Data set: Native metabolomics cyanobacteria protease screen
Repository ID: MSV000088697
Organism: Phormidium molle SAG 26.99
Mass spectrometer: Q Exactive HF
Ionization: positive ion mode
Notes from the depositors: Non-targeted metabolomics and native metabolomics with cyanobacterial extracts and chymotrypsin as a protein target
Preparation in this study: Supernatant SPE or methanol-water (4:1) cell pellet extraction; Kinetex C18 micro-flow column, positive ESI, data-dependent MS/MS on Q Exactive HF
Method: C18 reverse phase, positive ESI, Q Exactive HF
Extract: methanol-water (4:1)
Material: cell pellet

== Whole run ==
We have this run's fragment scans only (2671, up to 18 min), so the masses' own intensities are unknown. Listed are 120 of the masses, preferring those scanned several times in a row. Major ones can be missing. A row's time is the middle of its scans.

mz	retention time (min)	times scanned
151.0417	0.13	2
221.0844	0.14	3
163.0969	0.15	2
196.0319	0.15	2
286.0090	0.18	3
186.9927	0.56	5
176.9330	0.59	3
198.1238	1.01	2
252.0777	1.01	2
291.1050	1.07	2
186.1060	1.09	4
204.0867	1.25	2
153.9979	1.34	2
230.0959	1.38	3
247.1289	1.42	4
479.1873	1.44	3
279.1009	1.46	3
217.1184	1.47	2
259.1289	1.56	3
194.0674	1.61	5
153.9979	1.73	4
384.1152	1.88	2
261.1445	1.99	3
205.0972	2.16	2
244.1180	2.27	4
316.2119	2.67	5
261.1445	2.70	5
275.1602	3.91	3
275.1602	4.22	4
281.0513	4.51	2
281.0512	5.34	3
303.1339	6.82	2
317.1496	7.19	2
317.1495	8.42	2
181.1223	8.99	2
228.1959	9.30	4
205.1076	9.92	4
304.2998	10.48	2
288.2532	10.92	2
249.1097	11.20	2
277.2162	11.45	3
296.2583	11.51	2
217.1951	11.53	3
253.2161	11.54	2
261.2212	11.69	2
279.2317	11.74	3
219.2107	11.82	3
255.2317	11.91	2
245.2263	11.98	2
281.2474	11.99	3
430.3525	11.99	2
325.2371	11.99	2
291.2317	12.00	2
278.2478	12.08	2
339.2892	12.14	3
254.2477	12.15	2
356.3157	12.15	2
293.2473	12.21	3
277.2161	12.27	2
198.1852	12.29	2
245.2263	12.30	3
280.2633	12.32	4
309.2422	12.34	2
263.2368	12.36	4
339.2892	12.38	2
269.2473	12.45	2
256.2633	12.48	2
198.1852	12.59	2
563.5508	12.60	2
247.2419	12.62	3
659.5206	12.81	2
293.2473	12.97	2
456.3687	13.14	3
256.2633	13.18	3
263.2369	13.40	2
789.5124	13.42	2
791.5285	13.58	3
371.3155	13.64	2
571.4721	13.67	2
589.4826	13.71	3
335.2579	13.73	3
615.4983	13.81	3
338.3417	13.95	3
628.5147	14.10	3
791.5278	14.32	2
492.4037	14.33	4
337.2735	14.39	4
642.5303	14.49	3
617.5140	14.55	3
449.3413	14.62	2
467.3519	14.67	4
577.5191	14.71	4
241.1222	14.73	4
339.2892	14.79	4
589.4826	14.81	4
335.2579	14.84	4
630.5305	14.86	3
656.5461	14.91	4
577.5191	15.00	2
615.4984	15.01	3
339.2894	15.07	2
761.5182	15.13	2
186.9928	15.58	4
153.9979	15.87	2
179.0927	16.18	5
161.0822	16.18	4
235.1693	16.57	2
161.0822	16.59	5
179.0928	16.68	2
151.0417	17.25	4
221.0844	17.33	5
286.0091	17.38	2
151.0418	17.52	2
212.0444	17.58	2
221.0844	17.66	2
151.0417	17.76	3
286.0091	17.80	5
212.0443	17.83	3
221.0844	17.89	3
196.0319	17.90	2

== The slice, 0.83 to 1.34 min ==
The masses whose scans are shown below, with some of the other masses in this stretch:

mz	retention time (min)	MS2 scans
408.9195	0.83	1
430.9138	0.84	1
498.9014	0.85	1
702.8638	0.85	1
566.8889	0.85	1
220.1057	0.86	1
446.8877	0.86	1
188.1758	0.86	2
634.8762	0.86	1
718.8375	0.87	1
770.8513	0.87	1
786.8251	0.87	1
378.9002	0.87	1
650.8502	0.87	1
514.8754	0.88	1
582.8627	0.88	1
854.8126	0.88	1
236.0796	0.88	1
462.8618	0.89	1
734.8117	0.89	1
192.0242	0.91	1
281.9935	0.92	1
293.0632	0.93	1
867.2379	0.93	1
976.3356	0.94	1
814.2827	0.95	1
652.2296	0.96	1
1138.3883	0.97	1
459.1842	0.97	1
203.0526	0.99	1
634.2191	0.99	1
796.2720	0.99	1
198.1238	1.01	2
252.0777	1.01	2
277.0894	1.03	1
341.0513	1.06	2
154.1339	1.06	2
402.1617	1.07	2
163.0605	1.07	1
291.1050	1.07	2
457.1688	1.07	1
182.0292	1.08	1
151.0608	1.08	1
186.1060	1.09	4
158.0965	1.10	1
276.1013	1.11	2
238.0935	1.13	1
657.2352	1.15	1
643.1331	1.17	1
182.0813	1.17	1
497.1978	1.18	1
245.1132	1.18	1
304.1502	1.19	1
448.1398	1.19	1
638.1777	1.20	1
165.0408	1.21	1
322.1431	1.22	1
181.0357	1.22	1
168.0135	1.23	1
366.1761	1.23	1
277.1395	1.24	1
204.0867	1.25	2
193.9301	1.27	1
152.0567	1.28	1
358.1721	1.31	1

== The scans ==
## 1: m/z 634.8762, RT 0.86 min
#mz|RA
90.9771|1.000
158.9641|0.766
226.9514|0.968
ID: Reads as salt cluster ion.

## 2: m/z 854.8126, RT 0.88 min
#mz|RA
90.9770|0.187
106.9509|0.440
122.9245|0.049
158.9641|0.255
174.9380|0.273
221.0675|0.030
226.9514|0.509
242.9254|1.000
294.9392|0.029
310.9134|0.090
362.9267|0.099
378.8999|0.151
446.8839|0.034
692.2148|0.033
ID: Probably not a sample metabolite as such: salt cluster ion, C12H12O24Na12K+.

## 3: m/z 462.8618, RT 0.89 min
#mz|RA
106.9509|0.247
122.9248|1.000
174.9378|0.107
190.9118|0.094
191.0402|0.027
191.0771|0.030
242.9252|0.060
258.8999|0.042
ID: Reads as inorganic or metal-containing ion.

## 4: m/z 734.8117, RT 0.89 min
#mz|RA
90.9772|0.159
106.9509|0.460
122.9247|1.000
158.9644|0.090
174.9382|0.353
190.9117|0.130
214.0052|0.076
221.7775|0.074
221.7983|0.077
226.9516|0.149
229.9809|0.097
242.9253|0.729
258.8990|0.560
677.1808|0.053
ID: Probably not a sample metabolite as such: salt cluster ion, C10O10F15Na4K2+.

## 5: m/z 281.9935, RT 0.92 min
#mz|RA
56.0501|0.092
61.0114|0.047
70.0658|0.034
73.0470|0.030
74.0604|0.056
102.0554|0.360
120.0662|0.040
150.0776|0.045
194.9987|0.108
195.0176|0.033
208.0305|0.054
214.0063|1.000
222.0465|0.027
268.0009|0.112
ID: By mass alone: 74.0604 C3H8NO+.

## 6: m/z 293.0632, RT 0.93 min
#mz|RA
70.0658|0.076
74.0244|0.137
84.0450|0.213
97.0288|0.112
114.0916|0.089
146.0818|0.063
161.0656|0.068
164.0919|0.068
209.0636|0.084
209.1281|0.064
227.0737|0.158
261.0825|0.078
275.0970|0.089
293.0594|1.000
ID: By mass alone: 164.0919 C6H14NO4+, 146.0818 C6H12NO3+, 114.0916 C6H12NO+, 97.0288 C5H5O2+, 84.0450 C4H6NO+, 70.0658 C4H8N+.

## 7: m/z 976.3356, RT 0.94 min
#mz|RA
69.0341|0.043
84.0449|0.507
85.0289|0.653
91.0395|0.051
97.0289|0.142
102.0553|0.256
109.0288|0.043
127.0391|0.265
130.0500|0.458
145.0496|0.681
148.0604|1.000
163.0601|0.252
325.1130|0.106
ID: By mass alone: 130.0500 C5H8NO3+, 127.0391 C6H7O3+, 102.0553 C4H8NO2+, 97.0289 C5H5O2+, 91.0395 C3H7O3+, 85.0289 C4H5O2+, 84.0449 C4H6NO+.

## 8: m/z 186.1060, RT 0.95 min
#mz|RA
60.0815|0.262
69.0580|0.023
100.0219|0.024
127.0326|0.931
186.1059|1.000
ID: The ion is C8H16N3S+.
Possible structures for C8H16N3S [M]+ (probability):
  C[N+](C)(C)CCc1c[nH]c(=S)[nH]1: 26%
  something else: 74%
Fragment ions:
  186.1059 precursor
  127.0326 C5H7N2S+ (C3H9N lost)
  60.0815 C3H10N+

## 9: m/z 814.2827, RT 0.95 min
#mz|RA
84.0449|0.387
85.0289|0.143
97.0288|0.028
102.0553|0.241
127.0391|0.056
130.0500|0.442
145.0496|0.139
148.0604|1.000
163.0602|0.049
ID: By mass alone: 145.0496 C6H9O4+, 130.0500 C5H8NO3+, 127.0391 C6H7O3+, 102.0553 C4H8NO2+, 85.0289 C4H5O2+, 84.0449 C4H6NO+.

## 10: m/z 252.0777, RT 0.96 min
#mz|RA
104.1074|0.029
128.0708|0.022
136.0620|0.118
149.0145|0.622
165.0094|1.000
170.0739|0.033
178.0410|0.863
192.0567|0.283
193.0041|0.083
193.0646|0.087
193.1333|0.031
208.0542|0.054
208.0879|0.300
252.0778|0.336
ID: [M+Na]+ of C9H15N3O2S; best candidate, uncertain: Ergothioneine, C[N+](C)(C)C(Cc1cnc([S-])[nH]1)C(=O)O. Class: Carboxylic acids and derivatives.
Possible structures for C9H15N3O2S [M+Na]+ (probability):
  Ergothioneine, C[N+](C)(C)C(Cc1cnc([S-])[nH]1)C(=O)O: 51%
  something else: 49%
Fragment ions:
  252.0778 precursor
  208.0879 C8H15N3NaS+ (CO2 lost)
  193.0041 C6H6N2NaO2S+ (C3H9N lost)
  192.0567 C7H11N3NaS+ (C2H4O2 lost)
  178.0410 C6H9N3NaS+ (C3H6O2 lost)
  165.0094 C5H6N2NaOS+ (C4H9NO lost)
  149.0145 C5H6N2NaS+

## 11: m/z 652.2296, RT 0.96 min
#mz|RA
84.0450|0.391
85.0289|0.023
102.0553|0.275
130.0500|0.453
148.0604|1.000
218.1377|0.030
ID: The ion is C23H42NO20+. Another ion of the same compound would help confirm this.
Fragment ions:
  148.0604 C5H10NO4+
  130.0500 C5H8NO3+
  102.0553 C4H8NO2+
  84.0450 C4H6NO+

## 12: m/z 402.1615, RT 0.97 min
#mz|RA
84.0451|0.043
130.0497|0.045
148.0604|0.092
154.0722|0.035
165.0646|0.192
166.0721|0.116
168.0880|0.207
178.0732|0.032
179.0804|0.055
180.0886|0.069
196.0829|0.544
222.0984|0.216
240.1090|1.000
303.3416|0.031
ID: Likely formula C15H23N5O8 ([M+H]+, ion C15H24N5O8+). Class: Pteridines and derivatives.
Possible structures for C15H23N5O8 [M+H]+ (probability):
  CC(OC1OC(CO)C(O)C(O)C1O)C(O)C1=Nc2c(nc(N)[nH]c2=O)NC1 (in silico): 17%
  something else: 83%
Fragment ions:
  180.0886 C7H10N5O+
  148.0604 C5H10NO4+
  130.0497 C5H8NO3+
  84.0451 C4H6NO+

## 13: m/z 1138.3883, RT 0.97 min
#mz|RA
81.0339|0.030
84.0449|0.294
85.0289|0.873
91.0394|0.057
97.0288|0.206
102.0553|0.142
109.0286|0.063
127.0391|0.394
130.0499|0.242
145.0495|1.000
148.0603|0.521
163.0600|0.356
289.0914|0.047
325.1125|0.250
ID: By mass alone: 130.0499 C5H8NO3+, 127.0391 C6H7O3+, 109.0286 C6H5O2+, 102.0553 C4H8NO2+, 97.0288 C5H5O2+, 91.0394 C3H7O3+, 85.0289 C4H5O2+, 84.0449 C4H6NO+.

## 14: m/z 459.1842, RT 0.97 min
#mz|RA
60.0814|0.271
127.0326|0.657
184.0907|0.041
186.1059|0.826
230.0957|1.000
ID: Comes out with scan 10, and together they fit one molecule, C9H15N3O2S, as [M+Na]+ there and [2M+H]+ here. The ion is then C18H31N6O4S2+.
Fragment ions:
  230.0957 C9H16N3O2S+
  186.1059 C8H16N3S+
  184.0907 C8H14N3S+
  127.0326 C5H7N2S+
  60.0814 C3H10N+

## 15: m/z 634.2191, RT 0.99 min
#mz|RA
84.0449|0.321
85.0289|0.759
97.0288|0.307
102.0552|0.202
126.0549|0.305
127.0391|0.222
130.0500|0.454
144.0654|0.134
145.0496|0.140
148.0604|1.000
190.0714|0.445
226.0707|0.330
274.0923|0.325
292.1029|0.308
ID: Likely formula C23H39NO19 ([M+H]+, ion C23H40NO19+).
Fragment ions:
  292.1029 C11H18NO8+
  274.0923 C11H16NO7+
  226.0707 C10H12NO5+
  190.0714 C7H12NO5+
  148.0604 C5H10NO4+
  145.0496 C6H9O4+
  144.0654 C6H10NO3+
  130.0500 C5H8NO3+
  127.0391 C6H7O3+
  126.0549 C6H8NO2+
  102.0552 C4H8NO2+
  97.0288 C5H5O2+
  85.0289 C4H5O2+
  84.0449 C4H6NO+

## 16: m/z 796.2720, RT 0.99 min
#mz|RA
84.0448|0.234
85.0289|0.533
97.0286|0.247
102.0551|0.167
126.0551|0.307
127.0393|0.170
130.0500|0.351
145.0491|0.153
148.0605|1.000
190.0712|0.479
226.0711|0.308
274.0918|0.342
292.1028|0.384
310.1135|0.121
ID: Tentative composition C29H50NO24+.
Fragment ions:
  310.1135 C11H20NO9+
  292.1028 C11H18NO8+
  226.0711 C10H12NO5+
  190.0712 C7H12NO5+
  148.0605 C5H10NO4+
  145.0491 C6H9O4+
  130.0500 C5H8NO3+
  127.0393 C6H7O3+
  126.0551 C6H8NO2+
  102.0551 C4H8NO2+
  97.0286 C5H5O2+
  85.0289 C4H5O2+
  84.0448 C4H6NO+

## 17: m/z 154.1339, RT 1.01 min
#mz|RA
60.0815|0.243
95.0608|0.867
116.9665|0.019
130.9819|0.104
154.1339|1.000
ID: The ion is C8H16N3+. Possibly formed in the source.
Fragment ions:
  154.1339 precursor
  95.0608 C5H7N2+ (C3H9N lost)
  60.0815 C3H10N+ (C5H6N2 lost)

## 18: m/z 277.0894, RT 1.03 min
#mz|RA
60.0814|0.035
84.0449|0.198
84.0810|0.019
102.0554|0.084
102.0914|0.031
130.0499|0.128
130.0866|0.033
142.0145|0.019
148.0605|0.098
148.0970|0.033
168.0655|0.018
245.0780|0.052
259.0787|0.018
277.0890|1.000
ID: The ion is C9H18NaO8+. Another ion of the same compound would help confirm this.

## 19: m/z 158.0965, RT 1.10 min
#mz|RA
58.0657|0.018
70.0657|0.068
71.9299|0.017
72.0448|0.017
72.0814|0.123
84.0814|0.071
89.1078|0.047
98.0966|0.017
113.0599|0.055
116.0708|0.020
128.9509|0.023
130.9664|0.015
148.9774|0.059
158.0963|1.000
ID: Tentative composition C11H12N+.

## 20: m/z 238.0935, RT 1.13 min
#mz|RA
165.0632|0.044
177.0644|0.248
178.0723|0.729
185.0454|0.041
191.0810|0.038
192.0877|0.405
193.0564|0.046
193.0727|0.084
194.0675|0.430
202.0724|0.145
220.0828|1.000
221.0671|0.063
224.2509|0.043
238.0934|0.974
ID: [M+H]+ of Biopterin (C9H11N5O3); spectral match. CC(O)C(O)c1cnc2[nH]c(N)nc(=O)c2n1. Class: Organoheterocyclic compounds / Pteridines and derivatives.
Fragment ions:
  238.0934 precursor
  221.0671 C9H9N4O3+ (NH3 lost)
  220.0828 C9H10N5O2+ (H2O lost)
  202.0724 C9H8N5O+ (2 H2O lost)
  194.0675 C7H8N5O2+ (C2H4O lost)
  193.0727 C8H9N4O2+ (CH3NO lost)
  192.0877 C8H10N5O+ (CH2O2 lost)
  185.0454 C9H5N4O+ (2 H2O + NH3 lost)
  178.0723 C7H8N5O+ (C2H4O2 lost)
  177.0644 C7H7N5O+•

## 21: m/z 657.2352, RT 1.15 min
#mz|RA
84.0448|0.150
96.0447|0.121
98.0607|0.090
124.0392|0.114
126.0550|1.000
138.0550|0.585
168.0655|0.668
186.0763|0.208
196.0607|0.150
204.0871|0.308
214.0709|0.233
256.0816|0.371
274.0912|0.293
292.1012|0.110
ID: The ion is C25H41N2O18+. Class: Organooxygen compounds.
Fragment ions:
  292.1012 C21H12N2+•
  256.0816 C11H14NO6+
  214.0709 C9H12NO5+
  204.0871 C8H14NO5+
  196.0607 C9H10NO4+
  186.0763 C8H12NO4+
  168.0655 C8H10NO3+
  138.0550 C7H8NO2+
  126.0550 C6H8NO2+
  124.0392 C6H6NO2+
  98.0607 C5H8NO+
  96.0447 C5H6NO+
  84.0448 C4H6NO+

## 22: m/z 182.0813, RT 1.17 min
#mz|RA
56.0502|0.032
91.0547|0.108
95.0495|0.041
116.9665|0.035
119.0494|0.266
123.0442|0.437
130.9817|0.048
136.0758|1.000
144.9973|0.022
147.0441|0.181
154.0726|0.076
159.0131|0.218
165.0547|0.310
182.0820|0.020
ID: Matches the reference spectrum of Tyrosine. Formula C9H11NO3, ion [M+H]+, structure NC(Cc1ccc(O)cc1)C(=O)O. Stereochemistry is not determined. Class: Organic acids and derivatives > Carboxylic acids and derivatives.
Fragment ions:
  182.0820 precursor
  165.0547 C9H9O3+ (NH3 lost)
  147.0441 C9H7O2+ (H2O + NH3 lost)
  136.0758 C8H10NO+ (CH2O2 lost)
  123.0442 C7H7O2+ (C2H5NO lost)
  119.0494 C8H7O+ (CH5NO2 lost)
  95.0495 C6H7O+ (C3H5NO2 lost)
  91.0547 C7H7+ (C2H5NO3 lost)

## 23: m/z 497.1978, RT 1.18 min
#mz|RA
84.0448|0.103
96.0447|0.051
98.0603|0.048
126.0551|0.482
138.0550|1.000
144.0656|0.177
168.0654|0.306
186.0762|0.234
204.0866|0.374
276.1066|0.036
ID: Level 2: (NAG)(NAM)-None | C19H32N2O13 | [M+H]+ | CC(=O)NC1C(OC2C(CO)OC(O)C(NC(C)=O)C2OC(C)C(=O)O)OC(CO)C(O)C1O Isomers are not excluded. Class: Organic oxygen compounds / Organooxygen compounds.
Fragment ions:
  204.0866 C8H14NO5+ HexNAc oxonium
  186.0762 C8H12NO4+
  168.0654 C8H10NO3+
  144.0656 C6H10NO3+
  138.0550 C7H8NO2+
  126.0551 C6H8NO2+
  98.0603 C5H8NO+
  84.0448 C4H6NO+

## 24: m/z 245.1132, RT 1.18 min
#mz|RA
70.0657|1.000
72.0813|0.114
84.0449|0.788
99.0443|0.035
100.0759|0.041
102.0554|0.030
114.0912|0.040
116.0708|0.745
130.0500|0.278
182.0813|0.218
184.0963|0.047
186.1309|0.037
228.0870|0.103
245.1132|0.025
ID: Likely formula C10H16N2O5 ([M+H]+, ion C10H17N2O5+). Class: Carboxylic acids and derivatives.
Fragment ions:
  245.1132 precursor
  228.0870 C10H14NO5+ (NH3 lost)
  182.0813 C9H12NO3+ (CH5NO2 lost)
  130.0500 C5H8NO3+
  116.0708 C5H10NO2+
  114.0912 C6H12NO+
  100.0759 C5H10NO+
  84.0449 C4H6NO+
  72.0813 C4H10N+
  70.0657 C4H8N+

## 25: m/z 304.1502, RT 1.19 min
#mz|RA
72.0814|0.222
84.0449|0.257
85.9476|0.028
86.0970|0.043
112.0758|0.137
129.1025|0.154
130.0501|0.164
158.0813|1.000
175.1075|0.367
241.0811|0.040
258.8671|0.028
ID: Likely formula C12H21N3O6 ([M+H]+, ion C12H22N3O6+). Class: Carboxylic acids and derivatives.
Possible structures for C12H21N3O6 [M+H]+ (probability):
  CCNC(=O)CCC(NC(=O)CCC(N)C(=O)O)C(=O)O (in silico): 18%
  something else: 82%
Fragment ions:
  175.1075 C7H15N2O3+
  158.0813 C7H12NO3+
  130.0501 C5H8NO3+
  129.1025 C6H13N2O+
  112.0758 C6H10NO+
  86.0970 C5H12N+
  84.0449 C4H6NO+
  72.0814 C4H10N+

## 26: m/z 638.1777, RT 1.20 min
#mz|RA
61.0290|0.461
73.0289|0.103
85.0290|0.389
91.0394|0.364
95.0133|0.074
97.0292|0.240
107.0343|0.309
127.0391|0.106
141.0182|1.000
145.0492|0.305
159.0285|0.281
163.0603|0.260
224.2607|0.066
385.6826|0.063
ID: By mass alone: 163.0603 C6H11O5+, 127.0391 C6H7O3+, 107.0343 C3H7O4+, 95.0133 C5H3O2+, 91.0394 C3H7O3+, 85.0290 C4H5O2+, 73.0289 C3H5O2+, 61.0290 C2H5O2+.

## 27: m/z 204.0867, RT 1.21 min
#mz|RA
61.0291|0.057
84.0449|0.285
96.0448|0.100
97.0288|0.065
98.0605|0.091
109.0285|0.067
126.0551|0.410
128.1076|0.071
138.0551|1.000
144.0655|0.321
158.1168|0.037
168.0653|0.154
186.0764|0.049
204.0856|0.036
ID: The ion is C8H14NO5+. Class: Organooxygen compounds.
Fragment ions:
  204.0856 precursor
  186.0764 C8H12NO4+ (H2O lost)
  168.0653 C8H10NO3+ (2 H2O lost)
  144.0655 C6H10NO3+ (C2H4O2 lost)
  138.0551 C7H8NO2+
  126.0551 C6H8NO2+ (C2H6O3 lost)
  109.0285 C6H5O2+
  98.0605 C5H8NO+
  97.0288 C5H5O2+
  96.0448 C5H6NO+
  84.0449 C4H6NO+
  61.0291 C2H5O2+

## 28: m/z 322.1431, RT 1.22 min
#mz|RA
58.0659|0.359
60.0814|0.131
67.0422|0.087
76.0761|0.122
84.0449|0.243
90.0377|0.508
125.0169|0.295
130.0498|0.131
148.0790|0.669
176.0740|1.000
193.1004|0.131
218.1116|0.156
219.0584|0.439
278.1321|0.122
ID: Candidate ion formulas, none certain: C12H24N3O5S+, score 0.31. Losses from the precursor: C5H7NO3 to 193.1004. By mass alone: 130.0498 C5H8NO3+, 84.0449 C4H6NO+, 76.0761 C3H10NO+, 60.0814 C3H10N+.

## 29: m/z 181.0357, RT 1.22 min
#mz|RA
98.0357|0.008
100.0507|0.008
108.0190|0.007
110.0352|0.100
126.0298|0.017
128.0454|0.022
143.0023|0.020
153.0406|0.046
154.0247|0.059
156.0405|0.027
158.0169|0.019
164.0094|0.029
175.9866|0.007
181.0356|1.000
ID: Likely formula C6H4N4O3 ([M+H]+, ion C6H5N4O3+).
Possible structures for C6H4N4O3 [M+H]+ (probability):
  Violapterin, Oc1cnc2c(O)nc(O)nc2n1: 29%
  O=c1cnc2[nH]c(=O)[nH]c(=O)c2[nH]1: 19%
  6,7-dihydroxy-3H-pteridin-4-one, O=c1[nH]cnc2nc(O)c(O)nc12: 4%
  something else: 48%
Fragment ions:
  181.0356 precursor
  154.0247 C5H4N3O3+ (HCN lost)
  153.0406 C5H5N4O2+ (CO lost)
  126.0298 C4H4N3O2+ (C2HNO lost)
  110.0352 C4H4N3O+ (C2HNO2 lost)
  108.0190 C4H2N3O+ (C2H3NO2 lost)
  98.0357 C3H4N3O+ (C3HNO2 lost)

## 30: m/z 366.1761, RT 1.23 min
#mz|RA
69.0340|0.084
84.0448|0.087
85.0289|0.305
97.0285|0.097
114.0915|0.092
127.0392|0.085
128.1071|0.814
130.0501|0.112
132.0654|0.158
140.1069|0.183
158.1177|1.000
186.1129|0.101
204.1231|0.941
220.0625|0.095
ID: Likely formula C15H27NO9 ([M+H]+, ion C15H28NO9+).
Possible structures for C15H27NO9 [M+H]+ (probability):
  COC(=O)C(CC(C)C)NC(=O)COC1OC(C(O)CO)C(O)C1O: 8%
  CC(C)(C)C(CC(=O)O)C(N)C(=O)OC1OC(CO)C(O)C(O)C1O: 5%
  something else: 87%
Fragment ions:
  204.1231 C9H18NO4+
  186.1129 C9H16NO3+
  158.1177 C8H16NO2+
  140.1069 C8H14NO+
  132.0654 C5H10NO3+
  130.0501 C5H8NO3+
  128.1071 C7H14NO+
  127.0392 C6H7O3+
  114.0915 C6H12NO+
  97.0285 C5H5O2+
  85.0289 C4H5O2+
  84.0448 C4H6NO+
  69.0340 C4H5O+

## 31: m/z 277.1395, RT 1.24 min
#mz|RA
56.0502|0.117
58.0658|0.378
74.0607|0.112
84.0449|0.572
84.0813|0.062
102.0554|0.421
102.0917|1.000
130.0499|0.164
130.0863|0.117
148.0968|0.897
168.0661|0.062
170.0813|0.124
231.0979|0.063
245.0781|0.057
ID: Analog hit: gamma-Glutamylleucine | CC(C)CC(NC(=O)CCC(N)C(=O)O)C(=O)O | [M+H]+ | delta +15.9949 | +O. Formula C11H20N2O6, [M+H]+. The scaffold is a hypothesis.
Fragment ions:
  148.0968 C6H14NO3+
  130.0499 C5H8NO3+
  102.0917 C5H12NO+
  102.0554 C4H8NO2+
  84.0449 C4H6NO+
  56.0502 C3H6N+

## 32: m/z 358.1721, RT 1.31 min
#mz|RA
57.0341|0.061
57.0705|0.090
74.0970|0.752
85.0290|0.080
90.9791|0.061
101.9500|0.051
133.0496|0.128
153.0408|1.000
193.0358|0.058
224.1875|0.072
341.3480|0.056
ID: By mass alone: 133.0496 C5H9O4+, 85.0290 C4H5O2+, 74.0970 C4H12N+, 57.0341 C3H5O+.

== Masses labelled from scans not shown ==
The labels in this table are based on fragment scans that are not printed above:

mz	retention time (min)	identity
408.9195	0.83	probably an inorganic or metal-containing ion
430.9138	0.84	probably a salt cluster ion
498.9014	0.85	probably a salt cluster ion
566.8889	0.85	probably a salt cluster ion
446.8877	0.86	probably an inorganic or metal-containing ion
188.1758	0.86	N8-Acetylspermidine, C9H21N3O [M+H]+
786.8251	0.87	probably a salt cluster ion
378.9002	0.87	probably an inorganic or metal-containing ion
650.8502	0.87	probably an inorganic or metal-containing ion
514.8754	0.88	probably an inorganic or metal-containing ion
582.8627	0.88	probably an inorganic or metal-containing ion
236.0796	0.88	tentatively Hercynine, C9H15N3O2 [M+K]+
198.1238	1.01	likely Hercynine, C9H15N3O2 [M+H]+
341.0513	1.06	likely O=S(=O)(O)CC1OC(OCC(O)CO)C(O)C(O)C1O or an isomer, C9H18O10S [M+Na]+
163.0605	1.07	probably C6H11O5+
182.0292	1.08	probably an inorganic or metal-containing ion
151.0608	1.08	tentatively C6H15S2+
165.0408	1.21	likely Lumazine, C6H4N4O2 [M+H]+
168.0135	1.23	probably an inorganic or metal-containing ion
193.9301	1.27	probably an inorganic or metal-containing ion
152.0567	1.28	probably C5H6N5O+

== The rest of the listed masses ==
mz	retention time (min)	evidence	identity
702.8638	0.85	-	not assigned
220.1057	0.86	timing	probably [M+Na]+ of the molecule that gives 236.0796 (tentatively Hercynine)
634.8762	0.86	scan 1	probably a salt cluster ion
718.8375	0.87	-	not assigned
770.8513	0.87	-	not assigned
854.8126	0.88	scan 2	probably a salt cluster ion
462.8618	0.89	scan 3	probably an inorganic or metal-containing ion
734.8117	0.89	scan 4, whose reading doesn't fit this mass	not assigned
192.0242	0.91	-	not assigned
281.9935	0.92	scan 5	not assigned
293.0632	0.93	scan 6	not assigned
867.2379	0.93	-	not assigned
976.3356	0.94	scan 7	not assigned
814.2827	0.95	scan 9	not assigned
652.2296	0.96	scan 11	probably C23H42NO20+
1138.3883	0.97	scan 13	not assigned
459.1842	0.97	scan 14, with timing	probably [2M+H]+ of the molecule that gives 252.0777 (tentatively Ergothioneine)
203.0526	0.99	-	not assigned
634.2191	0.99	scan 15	probably C23H39NO19 [M+H]+
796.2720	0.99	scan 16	tentatively C29H50NO24+
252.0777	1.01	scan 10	tentatively Ergothioneine, C9H15N3O2S [M+Na]+
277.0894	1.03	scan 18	probably C9H18NaO8+
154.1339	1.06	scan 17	C8H16N3+
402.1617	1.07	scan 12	probably C15H23N5O8 [M+H]+
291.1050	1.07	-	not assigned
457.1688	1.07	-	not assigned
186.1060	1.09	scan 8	C8H16N3S+
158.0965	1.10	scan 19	tentatively C11H12N+
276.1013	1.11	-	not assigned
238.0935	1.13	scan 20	putatively Biopterin, C9H11N5O3 [M+H]+
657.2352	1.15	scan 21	C25H41N2O18+
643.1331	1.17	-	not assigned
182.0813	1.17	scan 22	putatively Tyrosine, C9H11NO3 [M+H]+
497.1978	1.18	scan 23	putatively (NAG)(NAM)-None, C19H32N2O13 [M+H]+
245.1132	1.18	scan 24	probably C10H16N2O5 [M+H]+
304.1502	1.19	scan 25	probably C12H21N3O6 [M+H]+
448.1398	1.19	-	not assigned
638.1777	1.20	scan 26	not assigned
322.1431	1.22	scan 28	not assigned
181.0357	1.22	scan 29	probably C6H4N4O3 [M+H]+
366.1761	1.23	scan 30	probably C15H27NO9 [M+H]+
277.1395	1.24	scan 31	probably C11H20N2O6 [M+H]+
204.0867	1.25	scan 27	C8H14NO5+
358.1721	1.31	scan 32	not assigned

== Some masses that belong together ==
- At 0.88 min, 2 masses probably come from one molecule, tentatively Hercynine (C9H15N3O2): 236.0796 [M+K]+ and 220.1057 [M+Na]+.
- At 1.01 min, 2 masses probably come from one molecule, tentatively Ergothioneine (C9H15N3O2S): 252.0777 [M+Na]+ and 459.1842 [2M+H]+.